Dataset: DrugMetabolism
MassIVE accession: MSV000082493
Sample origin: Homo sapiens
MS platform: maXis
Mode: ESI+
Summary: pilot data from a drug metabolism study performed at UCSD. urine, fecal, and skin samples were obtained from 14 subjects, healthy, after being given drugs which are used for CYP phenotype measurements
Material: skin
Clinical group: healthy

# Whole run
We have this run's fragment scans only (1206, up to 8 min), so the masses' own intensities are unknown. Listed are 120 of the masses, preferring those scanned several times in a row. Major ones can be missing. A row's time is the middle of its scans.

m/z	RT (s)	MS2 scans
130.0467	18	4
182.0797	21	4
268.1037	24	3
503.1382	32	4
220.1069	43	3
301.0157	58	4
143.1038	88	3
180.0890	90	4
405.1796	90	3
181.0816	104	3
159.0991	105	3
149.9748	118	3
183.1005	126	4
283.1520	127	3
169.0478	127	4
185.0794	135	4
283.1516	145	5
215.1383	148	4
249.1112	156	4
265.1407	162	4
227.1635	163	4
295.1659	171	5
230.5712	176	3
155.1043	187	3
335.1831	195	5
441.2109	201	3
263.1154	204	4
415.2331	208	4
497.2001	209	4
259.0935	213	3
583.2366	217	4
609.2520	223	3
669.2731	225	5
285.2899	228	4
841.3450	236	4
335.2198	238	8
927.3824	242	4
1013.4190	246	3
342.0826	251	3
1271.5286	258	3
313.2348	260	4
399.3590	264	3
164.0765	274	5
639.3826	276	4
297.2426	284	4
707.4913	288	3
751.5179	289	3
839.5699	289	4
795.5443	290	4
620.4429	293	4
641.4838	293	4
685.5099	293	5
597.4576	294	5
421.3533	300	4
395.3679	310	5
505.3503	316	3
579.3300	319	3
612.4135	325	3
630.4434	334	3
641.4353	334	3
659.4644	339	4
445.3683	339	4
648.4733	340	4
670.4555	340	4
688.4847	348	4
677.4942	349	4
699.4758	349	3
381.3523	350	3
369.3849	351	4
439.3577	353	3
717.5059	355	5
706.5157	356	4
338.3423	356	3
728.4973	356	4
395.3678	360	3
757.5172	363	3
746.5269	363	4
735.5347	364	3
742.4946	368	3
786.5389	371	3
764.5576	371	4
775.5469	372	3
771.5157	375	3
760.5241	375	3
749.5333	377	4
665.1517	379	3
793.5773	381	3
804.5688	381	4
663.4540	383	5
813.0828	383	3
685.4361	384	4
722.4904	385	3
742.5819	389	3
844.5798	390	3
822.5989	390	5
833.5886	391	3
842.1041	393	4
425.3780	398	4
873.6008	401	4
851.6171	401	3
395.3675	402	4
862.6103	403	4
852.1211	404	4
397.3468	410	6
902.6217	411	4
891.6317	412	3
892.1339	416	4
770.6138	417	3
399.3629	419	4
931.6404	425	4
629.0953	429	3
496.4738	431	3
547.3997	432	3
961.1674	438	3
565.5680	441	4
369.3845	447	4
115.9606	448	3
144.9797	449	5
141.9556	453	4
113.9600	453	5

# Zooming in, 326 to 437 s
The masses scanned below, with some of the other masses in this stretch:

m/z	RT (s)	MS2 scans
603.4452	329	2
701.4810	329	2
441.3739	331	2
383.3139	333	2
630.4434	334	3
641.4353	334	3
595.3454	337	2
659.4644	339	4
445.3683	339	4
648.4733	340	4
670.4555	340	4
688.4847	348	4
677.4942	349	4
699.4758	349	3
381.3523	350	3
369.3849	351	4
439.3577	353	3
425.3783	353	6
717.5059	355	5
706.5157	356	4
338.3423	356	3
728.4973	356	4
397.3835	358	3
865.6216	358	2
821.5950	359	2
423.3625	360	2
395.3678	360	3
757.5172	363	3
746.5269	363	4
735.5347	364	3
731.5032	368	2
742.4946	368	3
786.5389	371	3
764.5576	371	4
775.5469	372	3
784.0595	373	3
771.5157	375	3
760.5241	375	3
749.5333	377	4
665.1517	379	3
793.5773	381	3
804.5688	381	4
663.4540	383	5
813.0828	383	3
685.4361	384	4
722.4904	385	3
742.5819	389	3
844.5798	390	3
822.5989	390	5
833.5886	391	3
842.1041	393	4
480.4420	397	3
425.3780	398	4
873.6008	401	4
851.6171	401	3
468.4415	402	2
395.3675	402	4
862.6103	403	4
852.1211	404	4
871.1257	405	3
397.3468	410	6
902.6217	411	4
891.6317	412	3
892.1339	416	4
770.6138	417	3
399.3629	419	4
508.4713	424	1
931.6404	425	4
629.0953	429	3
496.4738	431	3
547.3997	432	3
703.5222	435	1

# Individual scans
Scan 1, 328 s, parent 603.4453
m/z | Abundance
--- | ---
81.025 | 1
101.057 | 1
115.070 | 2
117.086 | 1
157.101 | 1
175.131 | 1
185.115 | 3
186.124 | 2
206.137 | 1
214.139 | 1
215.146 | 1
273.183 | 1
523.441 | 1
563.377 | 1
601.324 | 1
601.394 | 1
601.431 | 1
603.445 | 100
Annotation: Ion formula C31H64NaO9+; adduct and structure open. This ion alone may not settle the call.

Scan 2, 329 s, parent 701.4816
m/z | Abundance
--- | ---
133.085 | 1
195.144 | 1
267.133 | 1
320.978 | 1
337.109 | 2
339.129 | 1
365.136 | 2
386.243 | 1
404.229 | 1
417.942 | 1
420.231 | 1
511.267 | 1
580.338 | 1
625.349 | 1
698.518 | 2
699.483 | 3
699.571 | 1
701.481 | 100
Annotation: Ion formula probably C36H70NaO11+. This scan alone may not settle the call.

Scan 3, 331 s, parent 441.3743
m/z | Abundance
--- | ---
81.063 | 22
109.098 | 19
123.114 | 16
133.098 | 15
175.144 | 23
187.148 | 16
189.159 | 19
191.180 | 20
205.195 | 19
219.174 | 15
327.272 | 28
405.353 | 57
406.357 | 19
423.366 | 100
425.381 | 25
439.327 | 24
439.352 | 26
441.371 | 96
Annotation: Ion formula probably C30H49O2+.

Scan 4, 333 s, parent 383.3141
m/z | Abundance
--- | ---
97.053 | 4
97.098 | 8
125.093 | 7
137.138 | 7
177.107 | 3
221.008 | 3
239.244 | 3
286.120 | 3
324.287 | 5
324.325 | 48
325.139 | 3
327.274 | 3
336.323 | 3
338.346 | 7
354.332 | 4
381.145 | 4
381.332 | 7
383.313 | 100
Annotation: Ion formula C21H44NaO4+; adduct and structure open. This ion alone may not settle the call.

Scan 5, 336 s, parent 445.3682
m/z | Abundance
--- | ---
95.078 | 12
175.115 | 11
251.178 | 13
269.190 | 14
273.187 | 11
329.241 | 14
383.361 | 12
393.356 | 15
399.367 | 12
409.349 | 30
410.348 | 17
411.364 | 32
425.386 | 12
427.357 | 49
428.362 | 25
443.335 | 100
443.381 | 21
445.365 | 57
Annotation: Ion formula probably C29H49O3+.

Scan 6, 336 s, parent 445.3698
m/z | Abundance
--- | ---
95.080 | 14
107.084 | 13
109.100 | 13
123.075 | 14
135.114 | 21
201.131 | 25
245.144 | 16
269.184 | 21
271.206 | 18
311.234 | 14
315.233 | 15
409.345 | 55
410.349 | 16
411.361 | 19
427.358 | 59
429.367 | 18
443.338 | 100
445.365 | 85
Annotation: Ion formula C29H49O3+; adduct and structure open. This scan alone may not settle the call.

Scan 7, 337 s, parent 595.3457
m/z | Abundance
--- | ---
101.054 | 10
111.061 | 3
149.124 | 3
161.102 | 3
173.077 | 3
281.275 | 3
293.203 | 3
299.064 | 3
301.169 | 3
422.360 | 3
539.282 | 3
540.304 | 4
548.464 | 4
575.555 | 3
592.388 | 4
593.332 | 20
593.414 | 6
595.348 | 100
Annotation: Ion formula probably C30H52NaO10+. This ion alone may not settle the call.

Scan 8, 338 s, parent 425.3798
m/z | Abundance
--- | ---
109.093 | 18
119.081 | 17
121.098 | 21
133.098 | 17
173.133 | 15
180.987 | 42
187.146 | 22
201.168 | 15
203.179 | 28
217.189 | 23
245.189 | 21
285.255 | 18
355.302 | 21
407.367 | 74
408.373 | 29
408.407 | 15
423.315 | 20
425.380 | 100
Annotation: Ion formula probably C30H49O+.

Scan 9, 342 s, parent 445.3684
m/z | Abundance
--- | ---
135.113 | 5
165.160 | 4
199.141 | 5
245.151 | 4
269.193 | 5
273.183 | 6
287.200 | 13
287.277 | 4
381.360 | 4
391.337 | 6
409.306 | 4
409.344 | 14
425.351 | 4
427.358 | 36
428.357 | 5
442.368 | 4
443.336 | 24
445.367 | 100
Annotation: Ion formula probably C29H49O3+. Estimated probability 0.87.
Peak assignments: 245.151 = C16H21O2+ | 273.183 = C18H25O2+ | 287.200 = C19H27O2+ | 391.337 = C29H43+ | 409.344 = C29H45O+ | 427.358 = C29H47O2+ | 445.367 = C29H49O3+ (precursor)

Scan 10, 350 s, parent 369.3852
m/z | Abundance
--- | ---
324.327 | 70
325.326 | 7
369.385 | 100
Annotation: [M+H]+ of C23H48N2O; a weak lead is Stearamidopropyl dimethylamine, CCCCCCCCCCCCCCCCCC(=O)NCCCN(C)C or something close to it. This scan alone may not settle the call. Estimated probability 0.63.
Peak assignments: 324.327 = C21H42NO+ | 369.385 = C23H49N2O+ (precursor)

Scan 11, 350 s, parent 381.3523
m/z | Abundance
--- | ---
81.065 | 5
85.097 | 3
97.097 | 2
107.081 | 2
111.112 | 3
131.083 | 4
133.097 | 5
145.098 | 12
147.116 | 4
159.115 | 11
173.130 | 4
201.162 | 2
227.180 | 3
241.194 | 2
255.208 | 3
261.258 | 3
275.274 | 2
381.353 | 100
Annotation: Ion formula probably C28H45+. This scan alone may not settle the call.

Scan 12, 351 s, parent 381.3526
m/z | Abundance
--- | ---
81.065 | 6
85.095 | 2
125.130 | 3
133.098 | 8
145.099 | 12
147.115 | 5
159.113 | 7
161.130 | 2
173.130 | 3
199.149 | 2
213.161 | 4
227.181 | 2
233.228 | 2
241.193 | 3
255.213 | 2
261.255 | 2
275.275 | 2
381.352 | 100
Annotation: Ion formula probably C28H45+. This scan alone may not settle the call.

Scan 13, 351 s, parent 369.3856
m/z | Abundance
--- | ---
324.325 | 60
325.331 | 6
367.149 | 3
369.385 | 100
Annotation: Likely formula C23H48N2O ([M+H]+, ion C23H49N2O+). This scan alone may not settle the call. Estimated probability 0.72.
Peak assignments: 324.325 = C21H42NO+ | 369.385 = C23H49N2O+ (precursor)

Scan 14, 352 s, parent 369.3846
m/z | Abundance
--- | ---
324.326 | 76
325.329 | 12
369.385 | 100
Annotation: Likely formula C23H48N2O ([M+H]+, ion C23H49N2O+). This scan alone may not settle the call. Estimated probability 0.73.
Peak assignments: 324.326 = C21H42NO+ | 369.385 = C23H49N2O+ (precursor)

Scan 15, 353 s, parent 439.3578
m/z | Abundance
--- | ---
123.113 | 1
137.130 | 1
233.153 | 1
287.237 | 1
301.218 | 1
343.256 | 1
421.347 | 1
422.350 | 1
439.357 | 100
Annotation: Ion formula probably C30H47O2+. Estimated probability 0.84.
Possible structures for C30H46O2 [M+H]+ (probability): Olean-12-ene-3,11-dione, CC1(C)CCC2(C)CCC3(C)C(=CC(=O)C4C5(C)CCC(=O)C(C)(C)C5CCC43C)C2C1 0.14 | CC(C)C1CCC2C1(C)CCC1(C)C3CCC4C(C)(C)C(=O)CCC4(C)C3=CC(=O)C21C 0.03 | something else 0.83
Peak assignments: 233.153 = C15H21O2+ | 287.237 = C20H31O+ | 421.347 = C30H45O+ | 439.357 = C30H47O2+ (precursor)

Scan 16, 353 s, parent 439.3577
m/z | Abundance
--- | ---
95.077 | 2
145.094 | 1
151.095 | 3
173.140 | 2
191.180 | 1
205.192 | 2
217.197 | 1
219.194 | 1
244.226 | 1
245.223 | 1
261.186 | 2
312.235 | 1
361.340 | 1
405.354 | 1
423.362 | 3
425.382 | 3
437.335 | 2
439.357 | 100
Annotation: Ion formula probably C30H47O2+.

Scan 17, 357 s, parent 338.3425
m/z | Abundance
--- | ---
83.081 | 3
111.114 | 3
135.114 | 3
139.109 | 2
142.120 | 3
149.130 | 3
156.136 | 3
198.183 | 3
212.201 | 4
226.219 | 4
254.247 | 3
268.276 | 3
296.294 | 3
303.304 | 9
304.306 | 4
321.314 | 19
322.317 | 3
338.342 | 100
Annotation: Likely the lipid FA 22:1 amide (C22H43NO, [M+H]+). Estimated probability 0.75.
Peak assignments: 156.136 = C9H18NO+ | 198.183 = C12H24NO+ | 212.201 = C13H26NO+ | 254.247 = C16H32NO+ | 296.294 = C19H38NO+ | 303.304 = C22H39+ | 321.314 = C22H41O+ | 338.342 = C22H44NO+ (precursor)

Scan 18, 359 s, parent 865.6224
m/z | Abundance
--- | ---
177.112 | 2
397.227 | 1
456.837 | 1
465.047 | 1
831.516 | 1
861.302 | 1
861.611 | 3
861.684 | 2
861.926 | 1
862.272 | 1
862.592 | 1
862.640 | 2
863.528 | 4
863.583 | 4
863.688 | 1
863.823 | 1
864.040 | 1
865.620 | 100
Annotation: Ion formula probably C44H90NaO14+. This ion alone may not settle the call.

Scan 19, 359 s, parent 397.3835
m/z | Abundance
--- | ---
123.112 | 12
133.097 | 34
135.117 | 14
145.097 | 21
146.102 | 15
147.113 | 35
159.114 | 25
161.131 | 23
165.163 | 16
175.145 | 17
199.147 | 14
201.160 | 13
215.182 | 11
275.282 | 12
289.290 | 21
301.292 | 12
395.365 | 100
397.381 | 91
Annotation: Ion formula probably C29H49+.

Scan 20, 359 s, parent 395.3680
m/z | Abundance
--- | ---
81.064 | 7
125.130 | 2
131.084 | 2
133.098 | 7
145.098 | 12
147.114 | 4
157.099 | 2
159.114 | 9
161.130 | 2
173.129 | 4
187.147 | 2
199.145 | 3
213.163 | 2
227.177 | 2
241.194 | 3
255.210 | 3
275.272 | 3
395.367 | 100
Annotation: Ion formula probably C29H47+. This scan alone may not settle the call.

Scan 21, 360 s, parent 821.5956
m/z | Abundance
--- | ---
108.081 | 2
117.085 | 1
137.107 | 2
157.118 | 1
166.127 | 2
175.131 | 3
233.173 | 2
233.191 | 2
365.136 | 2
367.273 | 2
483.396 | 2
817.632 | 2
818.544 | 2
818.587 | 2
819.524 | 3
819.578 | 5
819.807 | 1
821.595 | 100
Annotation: Ion formula probably C42H86NaO13+. This ion alone may not settle the call.

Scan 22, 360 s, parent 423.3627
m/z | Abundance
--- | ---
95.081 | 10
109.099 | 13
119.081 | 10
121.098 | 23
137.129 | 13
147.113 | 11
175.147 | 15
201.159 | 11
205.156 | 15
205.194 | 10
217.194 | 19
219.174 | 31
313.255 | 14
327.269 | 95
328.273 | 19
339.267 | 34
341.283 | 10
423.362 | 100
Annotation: Likely formula C30H46O ([M+H]+, ion C30H47O+). Estimated probability 0.83.
Peak assignments: 175.147 = C13H19+ | 205.156 = C14H21O+ | 205.194 = C15H25+ | 217.194 = C16H25+ | 219.174 = C15H23O+ | 327.269 = C23H35O+ | 339.267 = C24H35O+ | 341.283 = C24H37O+ | 423.362 = C30H47O+ (precursor)

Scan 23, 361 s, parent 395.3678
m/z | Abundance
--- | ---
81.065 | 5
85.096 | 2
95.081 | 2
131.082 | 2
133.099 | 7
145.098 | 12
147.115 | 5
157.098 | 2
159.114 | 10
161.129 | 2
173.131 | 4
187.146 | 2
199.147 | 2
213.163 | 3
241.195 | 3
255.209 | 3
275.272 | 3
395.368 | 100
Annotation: Ion formula probably C29H47+.

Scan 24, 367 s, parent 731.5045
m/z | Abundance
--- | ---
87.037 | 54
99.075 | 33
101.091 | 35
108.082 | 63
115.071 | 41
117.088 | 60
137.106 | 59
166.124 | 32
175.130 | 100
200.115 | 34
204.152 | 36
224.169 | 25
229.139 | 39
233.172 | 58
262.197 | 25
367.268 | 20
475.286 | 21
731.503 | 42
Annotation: Ion formula probably C41H73NaO7P+. This ion alone may not settle the call.

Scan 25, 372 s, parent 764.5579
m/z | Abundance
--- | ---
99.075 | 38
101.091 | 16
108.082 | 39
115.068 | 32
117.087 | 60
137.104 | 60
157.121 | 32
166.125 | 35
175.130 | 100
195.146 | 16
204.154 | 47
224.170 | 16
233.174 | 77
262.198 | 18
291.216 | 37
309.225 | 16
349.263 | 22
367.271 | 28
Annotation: A weak lead: HexCer 36:2;O3, C42H79NO9, [M+Na]+. This ion alone may not settle the call. Estimated probability 0.59.
Peak assignments: 108.082 = C7H10N+ | 157.121 = C9H17O2+ | 175.130 = C9H19O3+ | 233.174 = C12H25O4+ | 262.198 = C13H28NO4+ | 291.216 = C15H31O5+ | 309.225 = C15H33O6+

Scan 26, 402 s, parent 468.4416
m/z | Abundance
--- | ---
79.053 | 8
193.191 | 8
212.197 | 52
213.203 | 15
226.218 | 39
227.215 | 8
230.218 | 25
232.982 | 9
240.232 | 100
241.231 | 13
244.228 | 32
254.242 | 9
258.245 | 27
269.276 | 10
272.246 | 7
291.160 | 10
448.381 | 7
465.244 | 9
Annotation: Ion formula probably C29H58NO3+.

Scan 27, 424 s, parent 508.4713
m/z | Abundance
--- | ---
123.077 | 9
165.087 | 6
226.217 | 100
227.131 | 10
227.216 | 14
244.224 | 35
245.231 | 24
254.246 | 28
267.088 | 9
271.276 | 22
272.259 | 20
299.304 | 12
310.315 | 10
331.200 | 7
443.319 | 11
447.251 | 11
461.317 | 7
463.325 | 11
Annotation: Likely the lipid Cer 32:2;O2 (C32H61NO3, [M+H]+). Estimated probability 0.75.
Peak assignments: 226.217 = C14H28NO+ | 244.224 = C14H30NO2+ | 254.246 = C16H32NO+ | 272.259 = C16H34NO2+

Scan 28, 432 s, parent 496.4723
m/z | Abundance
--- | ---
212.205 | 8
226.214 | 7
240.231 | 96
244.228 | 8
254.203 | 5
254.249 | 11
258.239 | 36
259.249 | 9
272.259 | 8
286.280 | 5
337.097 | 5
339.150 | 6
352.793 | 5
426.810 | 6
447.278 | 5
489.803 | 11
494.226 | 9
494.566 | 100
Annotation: Ion formula probably C31H62NO3+. Estimated probability 0.59.
Peak assignments: 226.214 = C14H28NO+ | 240.231 = C15H30NO+ | 244.228 = C14H30NO2+ | 254.249 = C16H32NO+ | 258.239 = C15H32NO2+ | 272.259 = C16H34NO2+

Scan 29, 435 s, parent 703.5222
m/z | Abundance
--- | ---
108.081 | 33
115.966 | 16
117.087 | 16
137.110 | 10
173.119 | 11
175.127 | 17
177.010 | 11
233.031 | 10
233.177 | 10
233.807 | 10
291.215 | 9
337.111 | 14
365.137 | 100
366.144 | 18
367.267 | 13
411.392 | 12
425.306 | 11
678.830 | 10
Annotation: Low-mass fragments fit 108.081 C7H10N+. No formula scored well. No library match.

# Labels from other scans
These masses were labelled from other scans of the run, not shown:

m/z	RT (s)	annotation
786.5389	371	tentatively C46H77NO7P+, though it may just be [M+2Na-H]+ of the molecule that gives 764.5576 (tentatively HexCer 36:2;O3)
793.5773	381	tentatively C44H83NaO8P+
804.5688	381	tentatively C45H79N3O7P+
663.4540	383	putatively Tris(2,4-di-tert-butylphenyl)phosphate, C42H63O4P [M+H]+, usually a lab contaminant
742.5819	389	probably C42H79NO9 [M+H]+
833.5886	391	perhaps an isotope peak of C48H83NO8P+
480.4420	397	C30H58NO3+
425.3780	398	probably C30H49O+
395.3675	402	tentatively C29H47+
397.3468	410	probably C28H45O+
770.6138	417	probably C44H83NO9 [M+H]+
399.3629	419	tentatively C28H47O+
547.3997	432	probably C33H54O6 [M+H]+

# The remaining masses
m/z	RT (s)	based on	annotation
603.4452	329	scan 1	probably C31H64NaO9+
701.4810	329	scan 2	tentatively C36H70NaO11+
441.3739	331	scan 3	tentatively C30H49O2+
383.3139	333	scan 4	probably C21H44NaO4+
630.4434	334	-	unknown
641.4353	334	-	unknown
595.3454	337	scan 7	tentatively C30H52NaO10+
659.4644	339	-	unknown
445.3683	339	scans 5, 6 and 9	tentatively C29H49O3+
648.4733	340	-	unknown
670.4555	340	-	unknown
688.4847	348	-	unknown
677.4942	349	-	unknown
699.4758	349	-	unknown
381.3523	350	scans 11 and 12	tentatively C28H45+
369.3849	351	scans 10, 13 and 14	tentatively Stearamidopropyl dimethylamine or an isomer, C23H48N2O [M+H]+, usually a lab contaminant
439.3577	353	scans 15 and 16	tentatively C30H47O2+
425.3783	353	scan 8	tentatively C30H49O+
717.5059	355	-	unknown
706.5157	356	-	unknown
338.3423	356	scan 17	likely FA 22:1 amide, C22H43NO [M+H]+, usually a lab contaminant
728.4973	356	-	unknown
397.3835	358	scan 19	tentatively C29H49+
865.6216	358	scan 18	tentatively C44H90NaO14+
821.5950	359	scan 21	tentatively C42H86NaO13+
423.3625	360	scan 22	probably C30H46O [M+H]+
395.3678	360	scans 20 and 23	tentatively C29H47+
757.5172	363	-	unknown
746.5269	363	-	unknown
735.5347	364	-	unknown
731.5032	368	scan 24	tentatively C41H73NaO7P+
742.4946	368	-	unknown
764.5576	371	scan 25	tentatively HexCer 36:2;O3, C42H79NO9 [M+Na]+
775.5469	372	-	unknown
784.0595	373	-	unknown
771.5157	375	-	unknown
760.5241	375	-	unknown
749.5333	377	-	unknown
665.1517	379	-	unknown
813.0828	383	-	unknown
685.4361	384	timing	probably [M+Na]+ of the molecule that gives 663.4540 (putatively Tris(2,4-di-tert-butylphenyl)phosphate), usually a lab contaminant
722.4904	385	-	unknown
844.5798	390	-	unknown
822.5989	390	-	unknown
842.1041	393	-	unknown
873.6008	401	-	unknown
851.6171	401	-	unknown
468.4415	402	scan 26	tentatively C29H58NO3+
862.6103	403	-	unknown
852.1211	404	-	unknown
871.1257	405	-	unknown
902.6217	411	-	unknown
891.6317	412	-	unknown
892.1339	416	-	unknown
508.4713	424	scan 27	likely Cer 32:2;O2, C32H61NO3 [M+H]+
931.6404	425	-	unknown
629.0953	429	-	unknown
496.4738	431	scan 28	tentatively C31H62NO3+
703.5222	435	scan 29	unknown

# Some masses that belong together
- At 383 s, 2 masses probably come from one molecule, putatively Tris(2,4-di-tert-butylphenyl)phosphate (C42H63O4P), usually a lab contaminant: 663.4540 [M+H]+ and 685.4361 [M+Na]+.